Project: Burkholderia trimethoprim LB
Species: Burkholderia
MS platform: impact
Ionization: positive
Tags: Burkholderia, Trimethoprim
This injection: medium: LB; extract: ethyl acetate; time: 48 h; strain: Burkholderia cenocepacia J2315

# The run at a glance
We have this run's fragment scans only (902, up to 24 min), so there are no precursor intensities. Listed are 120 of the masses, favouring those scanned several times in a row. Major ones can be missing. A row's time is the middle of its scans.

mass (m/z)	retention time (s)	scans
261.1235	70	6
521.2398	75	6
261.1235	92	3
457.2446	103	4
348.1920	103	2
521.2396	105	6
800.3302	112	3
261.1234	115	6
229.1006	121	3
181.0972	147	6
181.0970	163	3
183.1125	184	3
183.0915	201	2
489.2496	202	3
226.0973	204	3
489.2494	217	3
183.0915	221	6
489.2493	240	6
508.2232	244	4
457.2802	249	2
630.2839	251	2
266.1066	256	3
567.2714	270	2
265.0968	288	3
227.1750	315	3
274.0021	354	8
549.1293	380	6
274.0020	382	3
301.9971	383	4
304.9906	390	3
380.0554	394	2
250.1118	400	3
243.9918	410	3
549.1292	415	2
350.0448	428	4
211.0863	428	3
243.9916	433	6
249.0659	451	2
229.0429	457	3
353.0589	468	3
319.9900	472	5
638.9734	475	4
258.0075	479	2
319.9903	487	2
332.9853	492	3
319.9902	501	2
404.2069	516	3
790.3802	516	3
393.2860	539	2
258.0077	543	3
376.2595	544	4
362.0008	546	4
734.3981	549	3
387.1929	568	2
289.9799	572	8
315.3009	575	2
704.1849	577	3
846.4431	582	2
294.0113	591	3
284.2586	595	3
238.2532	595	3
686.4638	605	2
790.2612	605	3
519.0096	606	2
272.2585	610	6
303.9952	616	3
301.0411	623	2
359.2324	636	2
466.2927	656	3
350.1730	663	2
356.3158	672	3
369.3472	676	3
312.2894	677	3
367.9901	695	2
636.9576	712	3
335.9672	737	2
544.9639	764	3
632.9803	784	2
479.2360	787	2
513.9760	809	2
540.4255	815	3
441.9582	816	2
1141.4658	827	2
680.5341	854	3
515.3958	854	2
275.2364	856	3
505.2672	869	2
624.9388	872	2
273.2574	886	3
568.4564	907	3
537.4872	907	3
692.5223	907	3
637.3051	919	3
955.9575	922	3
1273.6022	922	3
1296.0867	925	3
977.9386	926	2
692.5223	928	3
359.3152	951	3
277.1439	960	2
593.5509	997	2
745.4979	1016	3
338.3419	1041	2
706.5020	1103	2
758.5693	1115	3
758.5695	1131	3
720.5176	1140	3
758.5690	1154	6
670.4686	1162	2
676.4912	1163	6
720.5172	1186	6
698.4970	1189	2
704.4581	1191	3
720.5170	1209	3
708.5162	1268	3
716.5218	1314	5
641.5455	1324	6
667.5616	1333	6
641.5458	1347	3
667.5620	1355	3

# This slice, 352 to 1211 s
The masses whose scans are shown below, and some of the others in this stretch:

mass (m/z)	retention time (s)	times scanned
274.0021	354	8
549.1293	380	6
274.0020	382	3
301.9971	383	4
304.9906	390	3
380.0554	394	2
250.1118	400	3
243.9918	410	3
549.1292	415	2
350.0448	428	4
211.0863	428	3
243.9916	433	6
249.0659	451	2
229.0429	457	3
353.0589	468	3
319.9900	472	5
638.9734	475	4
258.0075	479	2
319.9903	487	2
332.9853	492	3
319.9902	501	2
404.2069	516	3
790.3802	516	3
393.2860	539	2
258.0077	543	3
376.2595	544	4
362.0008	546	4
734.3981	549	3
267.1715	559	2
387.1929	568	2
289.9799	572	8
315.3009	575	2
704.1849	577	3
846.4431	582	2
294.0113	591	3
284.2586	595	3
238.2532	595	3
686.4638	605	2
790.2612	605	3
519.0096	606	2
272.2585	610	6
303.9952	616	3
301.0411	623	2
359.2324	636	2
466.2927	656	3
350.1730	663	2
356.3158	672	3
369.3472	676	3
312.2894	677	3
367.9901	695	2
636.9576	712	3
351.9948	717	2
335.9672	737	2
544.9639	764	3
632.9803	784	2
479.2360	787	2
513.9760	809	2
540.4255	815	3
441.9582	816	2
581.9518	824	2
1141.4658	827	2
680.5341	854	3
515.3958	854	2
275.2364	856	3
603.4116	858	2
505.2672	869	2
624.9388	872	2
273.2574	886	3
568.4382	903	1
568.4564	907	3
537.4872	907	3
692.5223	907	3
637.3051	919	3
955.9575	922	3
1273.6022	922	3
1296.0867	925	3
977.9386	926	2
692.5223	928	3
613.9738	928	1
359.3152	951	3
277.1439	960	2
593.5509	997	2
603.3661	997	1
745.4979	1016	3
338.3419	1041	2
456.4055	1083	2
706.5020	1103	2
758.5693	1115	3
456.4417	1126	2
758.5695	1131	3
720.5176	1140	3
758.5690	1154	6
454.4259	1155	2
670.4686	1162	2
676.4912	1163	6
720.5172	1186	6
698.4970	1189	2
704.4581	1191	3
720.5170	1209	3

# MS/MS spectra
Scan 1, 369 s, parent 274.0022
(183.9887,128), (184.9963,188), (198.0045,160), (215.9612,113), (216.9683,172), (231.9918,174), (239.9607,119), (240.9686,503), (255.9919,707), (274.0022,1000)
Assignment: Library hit: 7-hydroxy-5,8-bis(methylsulanyl)-4H-1,4-benzothiazin-3-one; C10H11NO2S3; [M+H]+; CSc1cc(O)c(SC)c2c1NC(=O)CS2. Class: Organoheterocyclic compounds > Benzothiazines.
Peak formulas, by exact mass:
m/z 183.9887 C7H6NOS2+ (C3H6OS lost)
m/z 184.9963 C7H7NOS2+•
m/z 198.0045 C8H8NOS2+ (C2H4OS lost)
m/z 215.9612 C7H6NOS3+ (C3H6O lost)
m/z 216.9683 C7H7NOS3+•
m/z 231.9918 C8H10NOS3+ (C2H2O lost)
m/z 239.9607 C9H6NOS3+
m/z 240.9686 C9H7NOS3+•
m/z 255.9919 C10H10NOS3+ (H2O lost)
m/z 274.0022 precursor

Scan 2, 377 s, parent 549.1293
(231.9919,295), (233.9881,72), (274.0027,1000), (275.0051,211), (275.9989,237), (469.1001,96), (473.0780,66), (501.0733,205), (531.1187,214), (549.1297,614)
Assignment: Formula only (level 4): C18H19F3N8O9, [M+H]+.
Peak formulas, by exact mass:
m/z 233.9881 C6H4NO9+
m/z 469.1001 C16H15F2N8O7+ (C2H5FO2 lost)
m/z 473.0780 C15H12F3N8O7+ (C3H8O2 lost)
m/z 531.1187 C18H18F3N8O8+ (H2O lost)
m/z 549.1297 precursor

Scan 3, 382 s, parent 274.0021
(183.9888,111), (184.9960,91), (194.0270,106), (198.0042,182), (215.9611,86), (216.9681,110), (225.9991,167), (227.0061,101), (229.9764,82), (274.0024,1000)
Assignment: Formula C10H11NO2S3, ion [M+H]+. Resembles 7-hydroxy-5,8-bis(methylsulanyl)-4H-1,4-benzothiazin-3-one (c1(O)cc(SC)c2c(c1SC)SCC(=O)N2) but not peak for peak; possibly an isomer. Compound class: Organoheterocyclic compounds / Benzothiazines.
Peak formulas, by exact mass:
m/z 183.9888 C7H6NOS2+ (C3H6OS lost)
m/z 184.9960 C7H7NOS2+•
m/z 194.0270 C9H8NO2S+ (CH4S2 lost)
m/z 198.0042 C8H8NOS2+ (C2H4OS lost)
m/z 215.9611 C7H6NOS3+ (C3H6O lost)
m/z 216.9681 C7H7NOS3+•
m/z 225.9991 C9H8NO2S2+ (CH4S lost)
m/z 227.0061 C9H9NO2S2+•
m/z 229.9764 C8H8NOS3+ (C2H4O lost)
m/z 274.0024 precursor

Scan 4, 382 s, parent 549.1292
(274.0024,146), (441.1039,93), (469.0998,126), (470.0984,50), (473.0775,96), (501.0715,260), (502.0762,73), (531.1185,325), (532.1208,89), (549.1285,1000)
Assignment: Ion C21H19F2N8O8+; neutral C21H18F2N8O8, RDBE 16; structure open.
Peak formulas, by exact mass:
m/z 274.0024 C7H2F2N5O5+
m/z 469.0998 C19H14FN8O6+ (C2H5FO2 lost)
m/z 501.0715 C19H11F2N8O7+
m/z 531.1185 C21H17F2N8O7+ (H2O lost)
m/z 549.1285 precursor

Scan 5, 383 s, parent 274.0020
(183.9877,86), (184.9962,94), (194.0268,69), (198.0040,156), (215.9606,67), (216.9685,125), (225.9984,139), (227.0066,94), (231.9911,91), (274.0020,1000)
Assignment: Level 3: C10H11NO2S3 | [M+H]+ | 7-hydroxy-5,8-bis(methylsulanyl)-4H-1,4-benzothiazin-3-one or isomer | CSc1cc(O)c(SC)c2c1NC(=O)CS2.
Peak formulas, by exact mass:
m/z 183.9877 C7H6NOS2+ (C3H6OS lost)
m/z 184.9962 C7H7NOS2+•
m/z 194.0268 C9H8NO2S+ (CH4S2 lost)
m/z 198.0040 C8H8NOS2+ (C2H4OS lost)
m/z 215.9606 C7H6NOS3+ (C3H6O lost)
m/z 216.9685 C7H7NOS3+•
m/z 225.9984 C9H8NO2S2+ (CH4S lost)
m/z 227.0066 C9H9NO2S2+•
m/z 231.9911 C8H10NOS3+ (C2H2O lost)
m/z 274.0020 precursor

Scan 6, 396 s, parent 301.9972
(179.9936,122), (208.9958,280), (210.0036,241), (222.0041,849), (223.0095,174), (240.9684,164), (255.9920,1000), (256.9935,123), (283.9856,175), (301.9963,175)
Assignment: Ion C11H12NO3S3+, likely [M+H]+ of C11H11NO3S3; structure open.
Peak formulas, by exact mass:
m/z 179.9936 C8H6NS2+
m/z 208.9958 C9H7NOS2+•
m/z 210.0036 C9H8NOS2+ (C2H4O2S lost)
m/z 222.0041 C10H8NOS2+ (CH4O2S lost)
m/z 240.9684 C9H7NOS3+•
m/z 255.9920 C10H10NOS3+ (CH2O2 lost)
m/z 283.9856 C11H10NO2S3+ (H2O lost)
m/z 301.9963 precursor

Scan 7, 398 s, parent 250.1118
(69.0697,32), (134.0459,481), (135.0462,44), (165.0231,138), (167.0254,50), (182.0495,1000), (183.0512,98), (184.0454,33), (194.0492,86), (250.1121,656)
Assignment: Ion C11H16N5S+, likely [M+H]+ of C11H15N5S; structure open.
Ranked candidates for C11H15N5S [M+H]+:
0.34 N-(3-methylbut-2-enyl)-2-methylsulfanyl-7H-purin-6-amine, CSc1nc(NCC=C(C)C)c2[nH]cnc2n1
0.66 other
Peak formulas, by exact mass:
m/z 134.0459 C5H4N5+
m/z 165.0231 C6H5N4S+ (C5H11N lost)
m/z 182.0495 C6H8N5S+ (C5H8 lost)
m/z 194.0492 C7H8N5S+ (C4H8 lost)
m/z 250.1121 precursor

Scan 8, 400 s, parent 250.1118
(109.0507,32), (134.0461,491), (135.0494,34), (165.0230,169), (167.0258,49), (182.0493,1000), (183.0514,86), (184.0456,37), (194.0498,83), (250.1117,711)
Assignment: Ion C11H16N5S+, likely [M+H]+ of C11H15N5S; structure open. Likely class: Imidazopyrimidines.
Ranked candidates for C11H15N5S [M+H]+:
0.34 N-(3-methylbut-2-enyl)-2-methylsulfanyl-7H-purin-6-amine, CSc1nc(NCC=C(C)C)c2[nH]cnc2n1
0.66 other
Peak formulas, by exact mass:
m/z 134.0461 C5H4N5+
m/z 165.0230 C6H5N4S+ (C5H11N lost)
m/z 182.0493 C6H8N5S+ (C5H8 lost)
m/z 194.0498 C7H8N5S+ (C4H8 lost)
m/z 250.1117 precursor

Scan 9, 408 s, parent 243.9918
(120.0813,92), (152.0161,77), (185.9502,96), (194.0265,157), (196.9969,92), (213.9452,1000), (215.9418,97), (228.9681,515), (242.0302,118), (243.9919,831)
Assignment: Ion C9H10NOS3+, likely [M+H]+ of C9H9NOS3; structure open.
Ranked candidates for C9H9NOS3 [M+H]+:
0.08 CSc1nc2ccc(O)c(SC)c2s1 (in silico)
0.05 CSc1cc(O)c2nc(SC)sc2c1 (in silico)
0.03 CSc1nc2c(SC)cc(O)cc2s1 (in silico)
0.84 other
Peak formulas, by exact mass:
m/z 120.0813 C8H10N+
m/z 152.0161 C7H6NOS+ (C2H4S2 lost)
m/z 185.9502 C6H4NS3+ (C3H6O lost)
m/z 213.9452 C7H4NOS3+ (C2H6 lost)
m/z 228.9681 C8H7NOS3+•
m/z 243.9919 precursor

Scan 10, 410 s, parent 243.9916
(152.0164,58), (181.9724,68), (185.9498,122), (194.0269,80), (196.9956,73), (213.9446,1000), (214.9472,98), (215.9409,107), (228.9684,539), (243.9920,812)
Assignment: Ion C9H10NOS3+, likely [M+H]+ of C9H9NOS3; structure open.
Ranked candidates for C9H9NOS3 [M+H]+:
0.08 CSc1nc2ccc(O)c(SC)c2s1 (in silico)
0.05 CSc1cc(O)c2nc(SC)sc2c1 (in silico)
0.03 CSc1nc2c(SC)cc(O)cc2s1 (in silico)
0.84 other
Peak formulas, by exact mass:
m/z 152.0164 C7H6NOS+ (C2H4S2 lost)
m/z 181.9724 C7H4NOS2+ (C2H6S lost)
m/z 185.9498 C6H4NS3+ (C3H6O lost)
m/z 213.9446 C7H4NOS3+ (C2H6 lost)
m/z 228.9684 C8H7NOS3+•
m/z 243.9920 precursor

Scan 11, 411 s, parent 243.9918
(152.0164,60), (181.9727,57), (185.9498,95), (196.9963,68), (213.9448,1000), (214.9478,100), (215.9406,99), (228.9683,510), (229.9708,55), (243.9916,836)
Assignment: Ion C9H10NOS3+, likely [M+H]+ of C9H9NOS3; structure open.
Ranked candidates for C9H9NOS3 [M+H]+:
0.08 CSc1nc2ccc(O)c(SC)c2s1 (in silico)
0.05 CSc1cc(O)c2nc(SC)sc2c1 (in silico)
0.03 CSc1nc2c(SC)cc(O)cc2s1 (in silico)
0.84 other
Peak formulas, by exact mass:
m/z 152.0164 C7H6NOS+ (C2H4S2 lost)
m/z 181.9727 C7H4NOS2+ (C2H6S lost)
m/z 185.9498 C6H4NS3+ (C3H6O lost)
m/z 213.9448 C7H4NOS3+ (C2H6 lost)
m/z 228.9683 C8H7NOS3+•
m/z 243.9916 precursor

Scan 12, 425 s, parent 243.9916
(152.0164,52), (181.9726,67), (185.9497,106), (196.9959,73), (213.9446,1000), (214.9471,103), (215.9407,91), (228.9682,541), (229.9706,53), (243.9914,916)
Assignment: Ion C9H10NOS3+, likely [M+H]+ of C9H9NOS3; structure open.
Ranked candidates for C9H9NOS3 [M+H]+:
0.08 CSc1nc2ccc(O)c(SC)c2s1 (in silico)
0.05 CSc1cc(O)c2nc(SC)sc2c1 (in silico)
0.03 CSc1nc2c(SC)cc(O)cc2s1 (in silico)
0.84 other
Peak formulas, by exact mass:
m/z 152.0164 C7H6NOS+ (C2H4S2 lost)
m/z 181.9726 C7H4NOS2+ (C2H6S lost)
m/z 185.9497 C6H4NS3+ (C3H6O lost)
m/z 213.9446 C7H4NOS3+ (C2H6 lost)
m/z 228.9682 C8H7NOS3+•
m/z 243.9914 precursor

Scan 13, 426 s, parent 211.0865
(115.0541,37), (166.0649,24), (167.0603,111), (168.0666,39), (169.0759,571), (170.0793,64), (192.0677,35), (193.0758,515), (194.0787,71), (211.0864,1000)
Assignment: Neutral formula C13H10N2O ([M+H]+); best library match 1-acetyl beta carboline, SMILES CC(=O)c1nccc2c1[nH]c1ccccc12.
Peak formulas, by exact mass:
m/z 166.0649 C12H8N+ (CH3NO lost)
m/z 167.0603 C11H7N2+ (C2H4O lost)
m/z 169.0759 C11H9N2+ (C2H2O lost)
m/z 193.0758 C13H9N2+ (H2O lost)
m/z 211.0864 precursor

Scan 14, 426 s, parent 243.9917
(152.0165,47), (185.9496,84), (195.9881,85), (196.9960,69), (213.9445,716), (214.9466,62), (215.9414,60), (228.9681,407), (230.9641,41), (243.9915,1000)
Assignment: Ion C9H10NOS3+, likely [M+H]+ of C9H9NOS3; structure open.
Ranked candidates for C9H9NOS3 [M+H]+:
0.08 CSc1nc2ccc(O)c(SC)c2s1 (in silico)
0.05 CSc1cc(O)c2nc(SC)sc2c1 (in silico)
0.03 CSc1nc2c(SC)cc(O)cc2s1 (in silico)
0.84 other
Peak formulas, by exact mass:
m/z 152.0165 C7H6NOS+ (C2H4S2 lost)
m/z 185.9496 C6H4NS3+ (C3H6O lost)
m/z 195.9881 C8H6NOS2+ (CH4S lost)
m/z 213.9445 C7H4NOS3+ (C2H6 lost)
m/z 228.9681 C8H7NOS3+•
m/z 243.9915 precursor

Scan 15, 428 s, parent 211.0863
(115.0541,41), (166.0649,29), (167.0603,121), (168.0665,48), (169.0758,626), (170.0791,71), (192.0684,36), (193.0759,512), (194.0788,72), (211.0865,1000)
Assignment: C13H10N2O, seen as [M+H]+. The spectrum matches 1-acetyl beta carboline, CC(=O)c1nccc2c1[nH]c1ccccc12 (MSI level 2). Class: Alkaloids and derivatives > Harmala alkaloids.
Peak formulas, by exact mass:
m/z 166.0649 C12H8N+ (CH3NO lost)
m/z 167.0603 C11H7N2+ (C2H4O lost)
m/z 169.0758 C11H9N2+ (C2H2O lost)
m/z 193.0759 C13H9N2+ (H2O lost)
m/z 211.0865 precursor

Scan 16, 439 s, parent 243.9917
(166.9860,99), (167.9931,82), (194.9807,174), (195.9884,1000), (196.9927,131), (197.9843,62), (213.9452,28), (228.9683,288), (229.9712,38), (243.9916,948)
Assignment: Ion C9H10NOS3+, likely [M+H]+ of C9H9NOS3; structure open. Likely class: Benzothiazoles.
Ranked candidates for C9H9NOS3 [M+H]+:
0.07 CSc1c(O)cc2scnc2c1SC (in silico)
0.04 CSc1nc2ccc(O)c(SC)c2s1 (in silico)
0.89 other
Peak formulas, by exact mass:
m/z 167.9931 C7H6NS2+ (C2H4OS lost)
m/z 194.9807 C8H5NOS2+•
m/z 195.9884 C8H6NOS2+ (CH4S lost)
m/z 228.9683 C8H7NOS3+•
m/z 243.9916 precursor

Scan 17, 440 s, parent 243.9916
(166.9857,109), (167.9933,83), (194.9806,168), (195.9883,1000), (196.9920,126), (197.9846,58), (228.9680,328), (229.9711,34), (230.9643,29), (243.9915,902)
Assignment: Ion C9H10NOS3+, likely [M+H]+ of C9H9NOS3; structure open. Likely class: Benzothiazoles.
Ranked candidates for C9H9NOS3 [M+H]+:
0.07 CSc1c(O)cc2scnc2c1SC (in silico)
0.04 CSc1nc2ccc(O)c(SC)c2s1 (in silico)
0.89 other
Peak formulas, by exact mass:
m/z 166.9857 C7H5NS2+•
m/z 167.9933 C7H6NS2+ (C2H4OS lost)
m/z 194.9806 C8H5NOS2+•
m/z 195.9883 C8H6NOS2+ (CH4S lost)
m/z 228.9680 C8H7NOS3+•
m/z 243.9915 precursor

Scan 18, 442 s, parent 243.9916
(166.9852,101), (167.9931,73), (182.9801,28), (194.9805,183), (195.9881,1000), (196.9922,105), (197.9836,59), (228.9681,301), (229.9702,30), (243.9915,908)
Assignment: Ion C9H10NOS3+, likely [M+H]+ of C9H9NOS3; structure open. Likely class: Benzothiazoles.
Ranked candidates for C9H9NOS3 [M+H]+:
0.07 CSc1c(O)cc2scnc2c1SC (in silico)
0.04 CSc1nc2ccc(O)c(SC)c2s1 (in silico)
0.89 other
Peak formulas, by exact mass:
m/z 166.9852 C7H5NS2+•
m/z 167.9931 C7H6NS2+ (C2H4OS lost)
m/z 194.9805 C8H5NOS2+•
m/z 195.9881 C8H6NOS2+ (CH4S lost)
m/z 228.9681 C8H7NOS3+•
m/z 243.9915 precursor

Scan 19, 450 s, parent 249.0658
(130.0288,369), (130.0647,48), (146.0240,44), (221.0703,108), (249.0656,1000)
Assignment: [M+H]+ of C15H8N2O2: Tryptanthrin, O=C1c2ccccc2-n2c1nc1ccccc1c2=O. Likely class: Diazanaphthalenes.
Ranked candidates for C15H8N2O2 [M+H]+:
0.95 Tryptanthrin, O=C1c2ccccc2-n2c1nc1ccccc1c2=O
0.05 other
Peak formulas, by exact mass:
m/z 221.0703 C14H9N2O+ (CO lost)
m/z 249.0656 precursor

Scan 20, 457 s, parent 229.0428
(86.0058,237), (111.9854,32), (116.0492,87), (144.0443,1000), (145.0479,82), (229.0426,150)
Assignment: Ion C12H9N2OS+, likely [M+H]+ of C12H8N2OS; structure open.
Peak formulas, by exact mass:
m/z 86.0058 C3H4NS+
m/z 116.0492 C8H6N+
m/z 144.0443 C9H6NO+ (C3H3NS lost)
m/z 229.0426 precursor

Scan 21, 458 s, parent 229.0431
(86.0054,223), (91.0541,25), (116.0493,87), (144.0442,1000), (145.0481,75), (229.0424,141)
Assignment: Ion C12H9N2OS+, likely [M+H]+ of C12H8N2OS; structure open. Likely class: Indoles and derivatives.
Peak formulas, by exact mass:
m/z 86.0054 C3H4NS+
m/z 116.0493 C8H6N+
m/z 144.0442 C9H6NO+ (C3H3NS lost)
m/z 229.0424 precursor

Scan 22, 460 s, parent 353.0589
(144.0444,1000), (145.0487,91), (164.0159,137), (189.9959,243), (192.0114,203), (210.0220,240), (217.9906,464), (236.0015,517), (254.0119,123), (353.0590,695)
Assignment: Ion C18H13N2O4S+, likely [M+H]+ of C18H12N2O4S; structure open. Likely class: Indoles and derivatives.
Peak formulas, by exact mass:
m/z 144.0444 C9H6NO+
m/z 164.0159 C8H6NOS+
m/z 192.0114 C9H6NO2S+
m/z 210.0220 C9H8NO3S+
m/z 236.0015 C10H6NO4S+
m/z 353.0590 precursor

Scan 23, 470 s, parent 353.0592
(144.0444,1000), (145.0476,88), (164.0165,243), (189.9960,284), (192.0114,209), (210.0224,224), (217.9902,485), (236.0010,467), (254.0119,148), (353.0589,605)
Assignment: Ion C18H13N2O4S+, likely [M+H]+ of C18H12N2O4S; structure open. Likely class: Indoles and derivatives.
Peak formulas, by exact mass:
m/z 144.0444 C9H6NO+
m/z 164.0165 C8H6NOS+
m/z 192.0114 C9H6NO2S+
m/z 210.0224 C9H8NO3S+
m/z 236.0010 C10H6NO4S+
m/z 353.0589 precursor

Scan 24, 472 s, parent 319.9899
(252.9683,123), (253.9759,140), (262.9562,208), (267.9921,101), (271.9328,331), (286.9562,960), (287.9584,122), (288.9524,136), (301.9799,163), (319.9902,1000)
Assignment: Reads as inorganic or metal-containing ion.

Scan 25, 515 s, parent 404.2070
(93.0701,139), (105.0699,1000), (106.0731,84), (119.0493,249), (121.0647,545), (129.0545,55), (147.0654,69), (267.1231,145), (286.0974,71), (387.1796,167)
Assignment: Ion C22H30NO6+, likely [M+NH4]+ of C22H26O6; structure open.
Ranked candidates for C22H26O6 [M+NH4]+:
0.46 Cc1ccc(C2OC3COC(c4ccc(C)cc4)OC3C(C(O)CO)O2)cc1
0.09 Cc1ccc(C2OCC(C(O)C(O)C3COC(c4ccc(C)cc4)O3)O2)cc1
0.04 Cc1ccccc1C1OC2COC(c3ccccc3C)OC2C(C(O)CO)O1
0.03 Cc1ccc(C2OCC(C3OC(c4ccc(C)cc4)OC3C(O)CO)O2)cc1
0.38 other
Peak formulas, by exact mass:
m/z 93.0701 C7H9+
m/z 105.0699 C8H9+
m/z 119.0493 C8H7O+
m/z 121.0647 C8H9O+
m/z 129.0545 C6H9O3+
m/z 147.0654 C6H11O4+
m/z 267.1231 C14H19O5+
m/z 387.1796 C22H27O6+ (NH3 lost)

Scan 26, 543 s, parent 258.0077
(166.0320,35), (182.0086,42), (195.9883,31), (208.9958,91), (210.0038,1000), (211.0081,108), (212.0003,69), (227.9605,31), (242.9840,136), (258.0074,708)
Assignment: Tentative composition C10H12NOS3+.
Ranked candidates for C10H11NOS3 [M+H]+:
0.13 CSc1cc(O)c(SC)c2sc(C)nc12 (in silico)
0.87 other
Peak formulas, by exact mass:
m/z 182.0086 C8H8NS2+ (C2H4OS lost)
m/z 210.0038 C9H8NOS2+ (CH4S lost)
m/z 242.9840 C9H9NOS3+•
m/z 258.0074 precursor

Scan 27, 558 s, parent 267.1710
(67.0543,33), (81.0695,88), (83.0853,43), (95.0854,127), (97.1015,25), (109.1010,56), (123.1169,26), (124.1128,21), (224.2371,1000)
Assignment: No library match. No confident formula. By mass alone: 109.1010 C8H13+, 95.0854 C7H11+, 81.0695 C6H9+.

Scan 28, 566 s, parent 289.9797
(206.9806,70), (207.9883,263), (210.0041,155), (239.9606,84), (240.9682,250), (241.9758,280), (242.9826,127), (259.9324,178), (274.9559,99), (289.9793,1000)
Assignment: Reads as inorganic or metal-containing ion.

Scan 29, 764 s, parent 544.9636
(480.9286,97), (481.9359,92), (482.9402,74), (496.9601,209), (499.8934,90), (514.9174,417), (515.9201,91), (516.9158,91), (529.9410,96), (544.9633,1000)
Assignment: Reads as inorganic or metal-containing ion.

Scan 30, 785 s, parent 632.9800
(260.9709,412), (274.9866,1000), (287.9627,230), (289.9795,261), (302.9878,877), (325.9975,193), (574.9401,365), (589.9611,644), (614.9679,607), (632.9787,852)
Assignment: Reads as inorganic or metal-containing ion.

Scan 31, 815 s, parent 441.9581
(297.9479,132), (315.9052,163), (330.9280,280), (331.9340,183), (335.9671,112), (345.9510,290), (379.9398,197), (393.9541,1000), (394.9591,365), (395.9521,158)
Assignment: Reads as inorganic or metal-containing ion.

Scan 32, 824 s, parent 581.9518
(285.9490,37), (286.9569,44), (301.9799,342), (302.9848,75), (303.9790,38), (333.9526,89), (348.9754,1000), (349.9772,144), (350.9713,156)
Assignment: Reads as inorganic or metal-containing ion.

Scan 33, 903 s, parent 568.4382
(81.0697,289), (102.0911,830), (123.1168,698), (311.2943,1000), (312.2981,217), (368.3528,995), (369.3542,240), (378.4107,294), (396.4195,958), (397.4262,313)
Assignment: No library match. Ranked ion formulas (unconfirmed): C33H62NO4S+ 0.75; C36H58NO4+ 0.17. Assuming C33H62NO4S+: fragment formulas: 396.4195 C26H54NO+, 378.4107 C26H52N+, 368.3528 C23H46NO2+, 311.2943 C20H39O2+, 123.1168 C9H15+, 102.0911 C5H12NO+, 81.0697 C6H9+.

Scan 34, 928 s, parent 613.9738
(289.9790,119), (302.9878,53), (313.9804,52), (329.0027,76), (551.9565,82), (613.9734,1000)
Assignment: Reads as inorganic or metal-containing ion.

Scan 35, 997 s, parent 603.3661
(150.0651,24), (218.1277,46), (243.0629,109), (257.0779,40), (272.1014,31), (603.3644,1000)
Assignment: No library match. Ranked ion formulas (unconfirmed): C36H52NaO6+ 0.08.

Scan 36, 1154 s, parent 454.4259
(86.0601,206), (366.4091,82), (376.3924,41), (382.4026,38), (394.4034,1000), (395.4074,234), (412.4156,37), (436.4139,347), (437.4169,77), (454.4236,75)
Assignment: Ion C28H56NO3+, likely [M+H]+ of C28H55NO3; structure open.
Ranked candidates for C28H55NO3 [M+H]+:
0.12 CCCCCCCCCCCCCCCCCCCCCCCC(=O)C(CO)NC(C)=O (in silico)
0.88 other
Peak formulas, by exact mass:
m/z 86.0601 C4H8NO+
m/z 366.4091 C25H52N+ (C3H4O3 lost)
m/z 376.3924 C26H50N+ (C2H6O3 lost)
m/z 394.4034 C26H52NO+ (C2H4O2 lost)
m/z 436.4139 C28H54NO2+ (H2O lost)
m/z 454.4236 precursor

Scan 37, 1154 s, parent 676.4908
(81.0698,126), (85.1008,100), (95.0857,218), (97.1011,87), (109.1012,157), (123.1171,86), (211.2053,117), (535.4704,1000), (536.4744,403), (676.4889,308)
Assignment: PE 31:1, C36H70NO8P, [M+H]+; phosphatidylethanolamine by its class-specific fragments.
Peak formulas, by exact mass:
m/z 81.0698 C6H9+
m/z 85.1008 C6H13+
m/z 95.0857 C7H11+
m/z 97.1011 C7H13+
m/z 109.1012 C8H13+
m/z 123.1171 C9H15+
m/z 211.2053 C14H27O+
m/z 535.4704 C34H63O4+
m/z 676.4889 precursor

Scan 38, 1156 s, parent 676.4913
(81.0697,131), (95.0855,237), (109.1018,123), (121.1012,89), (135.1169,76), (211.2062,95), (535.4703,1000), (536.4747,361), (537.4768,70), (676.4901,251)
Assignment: phosphatidylethanolamine; PE 31:1; C36H70NO8P; [M+H]+. Only the total of carbons and double bonds is known.
Peak formulas, by exact mass:
m/z 81.0697 C6H9+
m/z 95.0855 C7H11+
m/z 109.1018 C8H13+
m/z 121.1012 C9H13+
m/z 135.1169 C10H15+
m/z 211.2062 C14H27O+
m/z 535.4703 C34H63O4+
m/z 676.4901 precursor

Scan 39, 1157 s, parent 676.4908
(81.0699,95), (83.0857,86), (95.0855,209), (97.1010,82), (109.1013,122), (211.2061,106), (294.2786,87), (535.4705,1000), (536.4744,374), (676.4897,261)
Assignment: Fragments are those of a phosphatidylethanolamine. Mass fits PE 31:1, C36H70NO8P, as [M+H]+.
Peak formulas, by exact mass:
m/z 81.0699 C6H9+
m/z 83.0857 C6H11+
m/z 95.0855 C7H11+
m/z 97.1010 C7H13+
m/z 109.1013 C8H13+
m/z 211.2061 C14H27O+
m/z 294.2786 C19H36NO+
m/z 535.4705 C34H63O4+
m/z 676.4897 precursor

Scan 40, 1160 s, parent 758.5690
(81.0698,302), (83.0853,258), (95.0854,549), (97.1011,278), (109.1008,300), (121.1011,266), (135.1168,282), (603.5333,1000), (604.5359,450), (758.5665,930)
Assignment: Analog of PE 36:2; mass difference +14.0157, +CH2. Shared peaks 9, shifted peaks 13. That gives C42H80NO8P ([M+H]+). The formula is firmer than the structure.
Peak formulas, by exact mass:
m/z 81.0698 C6H9+
m/z 83.0853 C6H11+
m/z 95.0854 C7H11+
m/z 97.1011 C7H13+
m/z 109.1008 C8H13+
m/z 121.1011 C9H13+
m/z 135.1168 C10H15+
m/z 603.5333 C39H71O4+
m/z 758.5665 precursor

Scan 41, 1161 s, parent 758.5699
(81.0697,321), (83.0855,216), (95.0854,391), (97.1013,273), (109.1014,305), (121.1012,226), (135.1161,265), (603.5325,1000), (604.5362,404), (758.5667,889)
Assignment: Composition C42H81NO8P+; not identified further. Likely class: Glycerophospholipids.
Peak formulas, by exact mass:
m/z 81.0697 C6H9+
m/z 83.0855 C6H11+
m/z 95.0854 C7H11+
m/z 97.1013 C7H13+
m/z 109.1014 C8H13+
m/z 121.1012 C9H13+
m/z 135.1161 C10H15+
m/z 603.5325 C39H71O4+
m/z 758.5667 precursor

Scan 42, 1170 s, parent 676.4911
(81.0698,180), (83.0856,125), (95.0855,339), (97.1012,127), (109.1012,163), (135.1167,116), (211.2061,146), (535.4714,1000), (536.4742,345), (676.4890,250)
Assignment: Lipid: PE 31:1 (C36H70NO8P, [M+H]+).
Peak formulas, by exact mass:
m/z 81.0698 C6H9+
m/z 83.0856 C6H11+
m/z 95.0855 C7H11+
m/z 97.1012 C7H13+
m/z 109.1012 C8H13+
m/z 135.1167 C10H15+
m/z 211.2061 C14H27O+
m/z 535.4714 C34H63O4+
m/z 676.4890 precursor

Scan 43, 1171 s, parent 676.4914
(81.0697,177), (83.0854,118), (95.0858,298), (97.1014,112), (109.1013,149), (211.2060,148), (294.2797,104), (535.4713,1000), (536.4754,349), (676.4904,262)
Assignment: Lipid: PE 31:1 (C36H70NO8P, [M+H]+).
Peak formulas, by exact mass:
m/z 81.0697 C6H9+
m/z 83.0854 C6H11+
m/z 95.0858 C7H11+
m/z 97.1014 C7H13+
m/z 109.1013 C8H13+
m/z 211.2060 C14H27O+
m/z 294.2797 C19H36NO+
m/z 535.4713 C34H63O4+
m/z 676.4904 precursor

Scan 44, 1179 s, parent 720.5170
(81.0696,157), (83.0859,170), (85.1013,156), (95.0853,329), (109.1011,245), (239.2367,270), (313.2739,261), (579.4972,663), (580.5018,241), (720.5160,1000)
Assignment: Tentative composition C38H75NO9P+.
Peak formulas, by exact mass:
m/z 81.0696 C6H9+
m/z 83.0859 C6H11+
m/z 85.1013 C6H13+
m/z 95.0853 C7H11+
m/z 109.1011 C8H13+
m/z 239.2367 C16H31O+
m/z 313.2739 C19H37O3+
m/z 579.4972 C36H67O5+
m/z 720.5160 precursor

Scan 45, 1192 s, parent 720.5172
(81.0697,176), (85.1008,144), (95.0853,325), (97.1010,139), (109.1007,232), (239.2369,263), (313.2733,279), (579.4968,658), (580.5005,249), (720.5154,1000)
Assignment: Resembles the [M+H]+ spectrum of PE 32:0 (m/z 692.5225); the precursor differs by +CO. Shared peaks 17, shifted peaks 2. So [M+H]+ of C38H74NO9P. The formula is firmer than the structure.
Peak formulas, by exact mass:
m/z 81.0697 C6H9+
m/z 85.1008 C6H13+
m/z 95.0853 C7H11+
m/z 97.1010 C7H13+
m/z 109.1007 C8H13+
m/z 239.2369 C16H31O+
m/z 313.2733 C19H37O3+
m/z 579.4968 C36H67O5+
m/z 720.5154 precursor

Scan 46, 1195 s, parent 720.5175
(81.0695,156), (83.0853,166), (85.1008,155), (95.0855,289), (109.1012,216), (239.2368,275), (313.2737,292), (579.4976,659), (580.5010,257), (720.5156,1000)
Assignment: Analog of PE 32:0; mass difference +27.9949, +CO. 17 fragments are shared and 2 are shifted. That gives C38H74NO9P ([M+H]+). Treat the relationship as a lead only.
Peak formulas, by exact mass:
m/z 81.0695 C6H9+
m/z 83.0853 C6H11+
m/z 85.1008 C6H13+
m/z 95.0855 C7H11+
m/z 109.1012 C8H13+
m/z 239.2368 C16H31O+
m/z 313.2737 C19H37O3+
m/z 579.4976 C36H67O5+
m/z 720.5156 precursor

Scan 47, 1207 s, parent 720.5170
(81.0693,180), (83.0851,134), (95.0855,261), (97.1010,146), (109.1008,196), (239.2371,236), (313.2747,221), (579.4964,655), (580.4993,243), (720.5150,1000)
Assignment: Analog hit: PE 32:0 | [M+H]+ | delta +27.9949 | +CO. (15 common, 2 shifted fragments) That gives C38H74NO9P ([M+H]+). The link is tentative.
Peak formulas, by exact mass:
m/z 81.0693 C6H9+
m/z 83.0851 C6H11+
m/z 95.0855 C7H11+
m/z 97.1010 C7H13+
m/z 109.1008 C8H13+
m/z 239.2371 C16H31O+
m/z 313.2747 C19H37O3+
m/z 579.4964 C36H67O5+
m/z 720.5150 precursor

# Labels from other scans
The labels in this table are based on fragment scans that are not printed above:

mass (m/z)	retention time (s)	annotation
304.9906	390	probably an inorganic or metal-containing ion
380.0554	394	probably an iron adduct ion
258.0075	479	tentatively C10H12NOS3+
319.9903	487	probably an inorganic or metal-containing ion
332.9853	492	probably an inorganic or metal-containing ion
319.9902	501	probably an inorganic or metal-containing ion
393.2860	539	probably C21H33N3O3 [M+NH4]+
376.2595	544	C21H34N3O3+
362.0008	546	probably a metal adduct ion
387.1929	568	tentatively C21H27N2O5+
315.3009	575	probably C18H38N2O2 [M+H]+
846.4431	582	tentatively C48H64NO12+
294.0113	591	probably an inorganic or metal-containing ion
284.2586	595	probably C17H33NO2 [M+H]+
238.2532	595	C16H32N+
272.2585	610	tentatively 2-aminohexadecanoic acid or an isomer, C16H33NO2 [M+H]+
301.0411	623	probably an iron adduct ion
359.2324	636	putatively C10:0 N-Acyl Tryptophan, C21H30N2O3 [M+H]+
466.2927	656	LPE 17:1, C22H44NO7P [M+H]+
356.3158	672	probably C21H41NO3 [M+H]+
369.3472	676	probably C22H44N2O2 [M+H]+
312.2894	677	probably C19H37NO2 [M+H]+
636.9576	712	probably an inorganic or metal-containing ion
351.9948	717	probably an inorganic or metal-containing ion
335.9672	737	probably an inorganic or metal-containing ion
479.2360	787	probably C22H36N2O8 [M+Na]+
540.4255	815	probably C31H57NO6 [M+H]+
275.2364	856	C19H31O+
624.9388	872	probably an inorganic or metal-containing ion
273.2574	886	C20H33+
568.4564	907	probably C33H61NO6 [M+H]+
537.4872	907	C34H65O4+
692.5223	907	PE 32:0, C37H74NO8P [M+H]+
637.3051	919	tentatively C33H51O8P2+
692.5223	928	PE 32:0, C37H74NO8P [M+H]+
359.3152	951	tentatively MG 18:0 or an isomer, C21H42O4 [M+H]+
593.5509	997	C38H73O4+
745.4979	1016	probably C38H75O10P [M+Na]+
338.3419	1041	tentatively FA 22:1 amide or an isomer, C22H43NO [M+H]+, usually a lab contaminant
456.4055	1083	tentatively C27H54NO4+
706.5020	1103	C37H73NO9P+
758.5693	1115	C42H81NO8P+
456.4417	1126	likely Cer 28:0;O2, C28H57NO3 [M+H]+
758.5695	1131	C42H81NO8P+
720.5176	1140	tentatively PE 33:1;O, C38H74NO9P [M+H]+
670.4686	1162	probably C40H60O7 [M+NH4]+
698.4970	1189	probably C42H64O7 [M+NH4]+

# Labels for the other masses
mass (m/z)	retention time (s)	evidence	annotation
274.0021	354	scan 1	putatively 7-hydroxy-5,8-bis(methylsulanyl)-4H-1,4-benzothiazin-3-one, C10H11NO2S3 [M+H]+
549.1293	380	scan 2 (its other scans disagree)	probably C18H19F3N8O9 [M+H]+
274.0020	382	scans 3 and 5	tentatively 7-hydroxy-5,8-bis(methylsulanyl)-4H-1,4-benzothiazin-3-one or an isomer, C10H11NO2S3 [M+H]+
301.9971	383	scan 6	probably C11H11NO3S3 [M+H]+
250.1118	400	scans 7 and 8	probably C11H15N5S [M+H]+
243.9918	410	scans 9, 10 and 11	probably C9H9NOS3 [M+H]+
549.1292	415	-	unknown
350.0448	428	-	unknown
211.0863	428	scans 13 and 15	putatively 1-acetyl beta carboline, C13H10N2O [M+H]+
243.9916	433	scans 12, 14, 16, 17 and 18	probably C9H9NOS3 [M+H]+
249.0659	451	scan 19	Tryptanthrin, C15H8N2O2 [M+H]+
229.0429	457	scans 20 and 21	probably C12H8N2OS [M+H]+
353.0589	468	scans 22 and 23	probably C18H12N2O4S [M+H]+
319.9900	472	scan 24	probably an inorganic or metal-containing ion
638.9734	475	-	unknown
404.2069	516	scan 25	probably C22H26O6 [M+NH4]+
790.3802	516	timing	probably [2M+NH4]+ of the molecule that gives 404.2069 (C22H26O6)
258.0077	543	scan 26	tentatively C10H12NOS3+
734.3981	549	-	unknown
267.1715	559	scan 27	unknown
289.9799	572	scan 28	probably an inorganic or metal-containing ion
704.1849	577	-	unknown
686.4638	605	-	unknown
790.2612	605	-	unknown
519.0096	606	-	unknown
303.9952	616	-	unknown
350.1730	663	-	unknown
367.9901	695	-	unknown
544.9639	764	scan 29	probably an inorganic or metal-containing ion
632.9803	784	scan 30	probably an inorganic or metal-containing ion
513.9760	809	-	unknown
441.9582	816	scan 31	probably an inorganic or metal-containing ion
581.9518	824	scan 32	probably an inorganic or metal-containing ion
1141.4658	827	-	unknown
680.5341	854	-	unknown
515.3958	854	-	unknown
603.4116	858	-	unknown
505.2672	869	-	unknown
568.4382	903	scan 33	unknown
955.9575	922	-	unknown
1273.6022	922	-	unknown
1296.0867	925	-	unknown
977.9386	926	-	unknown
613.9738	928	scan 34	probably an inorganic or metal-containing ion
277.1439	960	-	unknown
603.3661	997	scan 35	unknown
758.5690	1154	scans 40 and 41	probably C42H80NO8P [M+H]+
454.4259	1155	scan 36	probably C28H55NO3 [M+H]+
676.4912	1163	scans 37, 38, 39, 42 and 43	PE 31:1, C36H70NO8P [M+H]+
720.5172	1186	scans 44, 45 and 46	probably C38H74NO9P [M+H]+
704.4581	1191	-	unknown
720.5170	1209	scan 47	probably C38H74NO9P [M+H]+

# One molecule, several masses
- At 516 s, 2 masses probably come from one molecule, C22H26O6: 404.2069 [M+NH4]+ and 790.3802 [2M+NH4]+.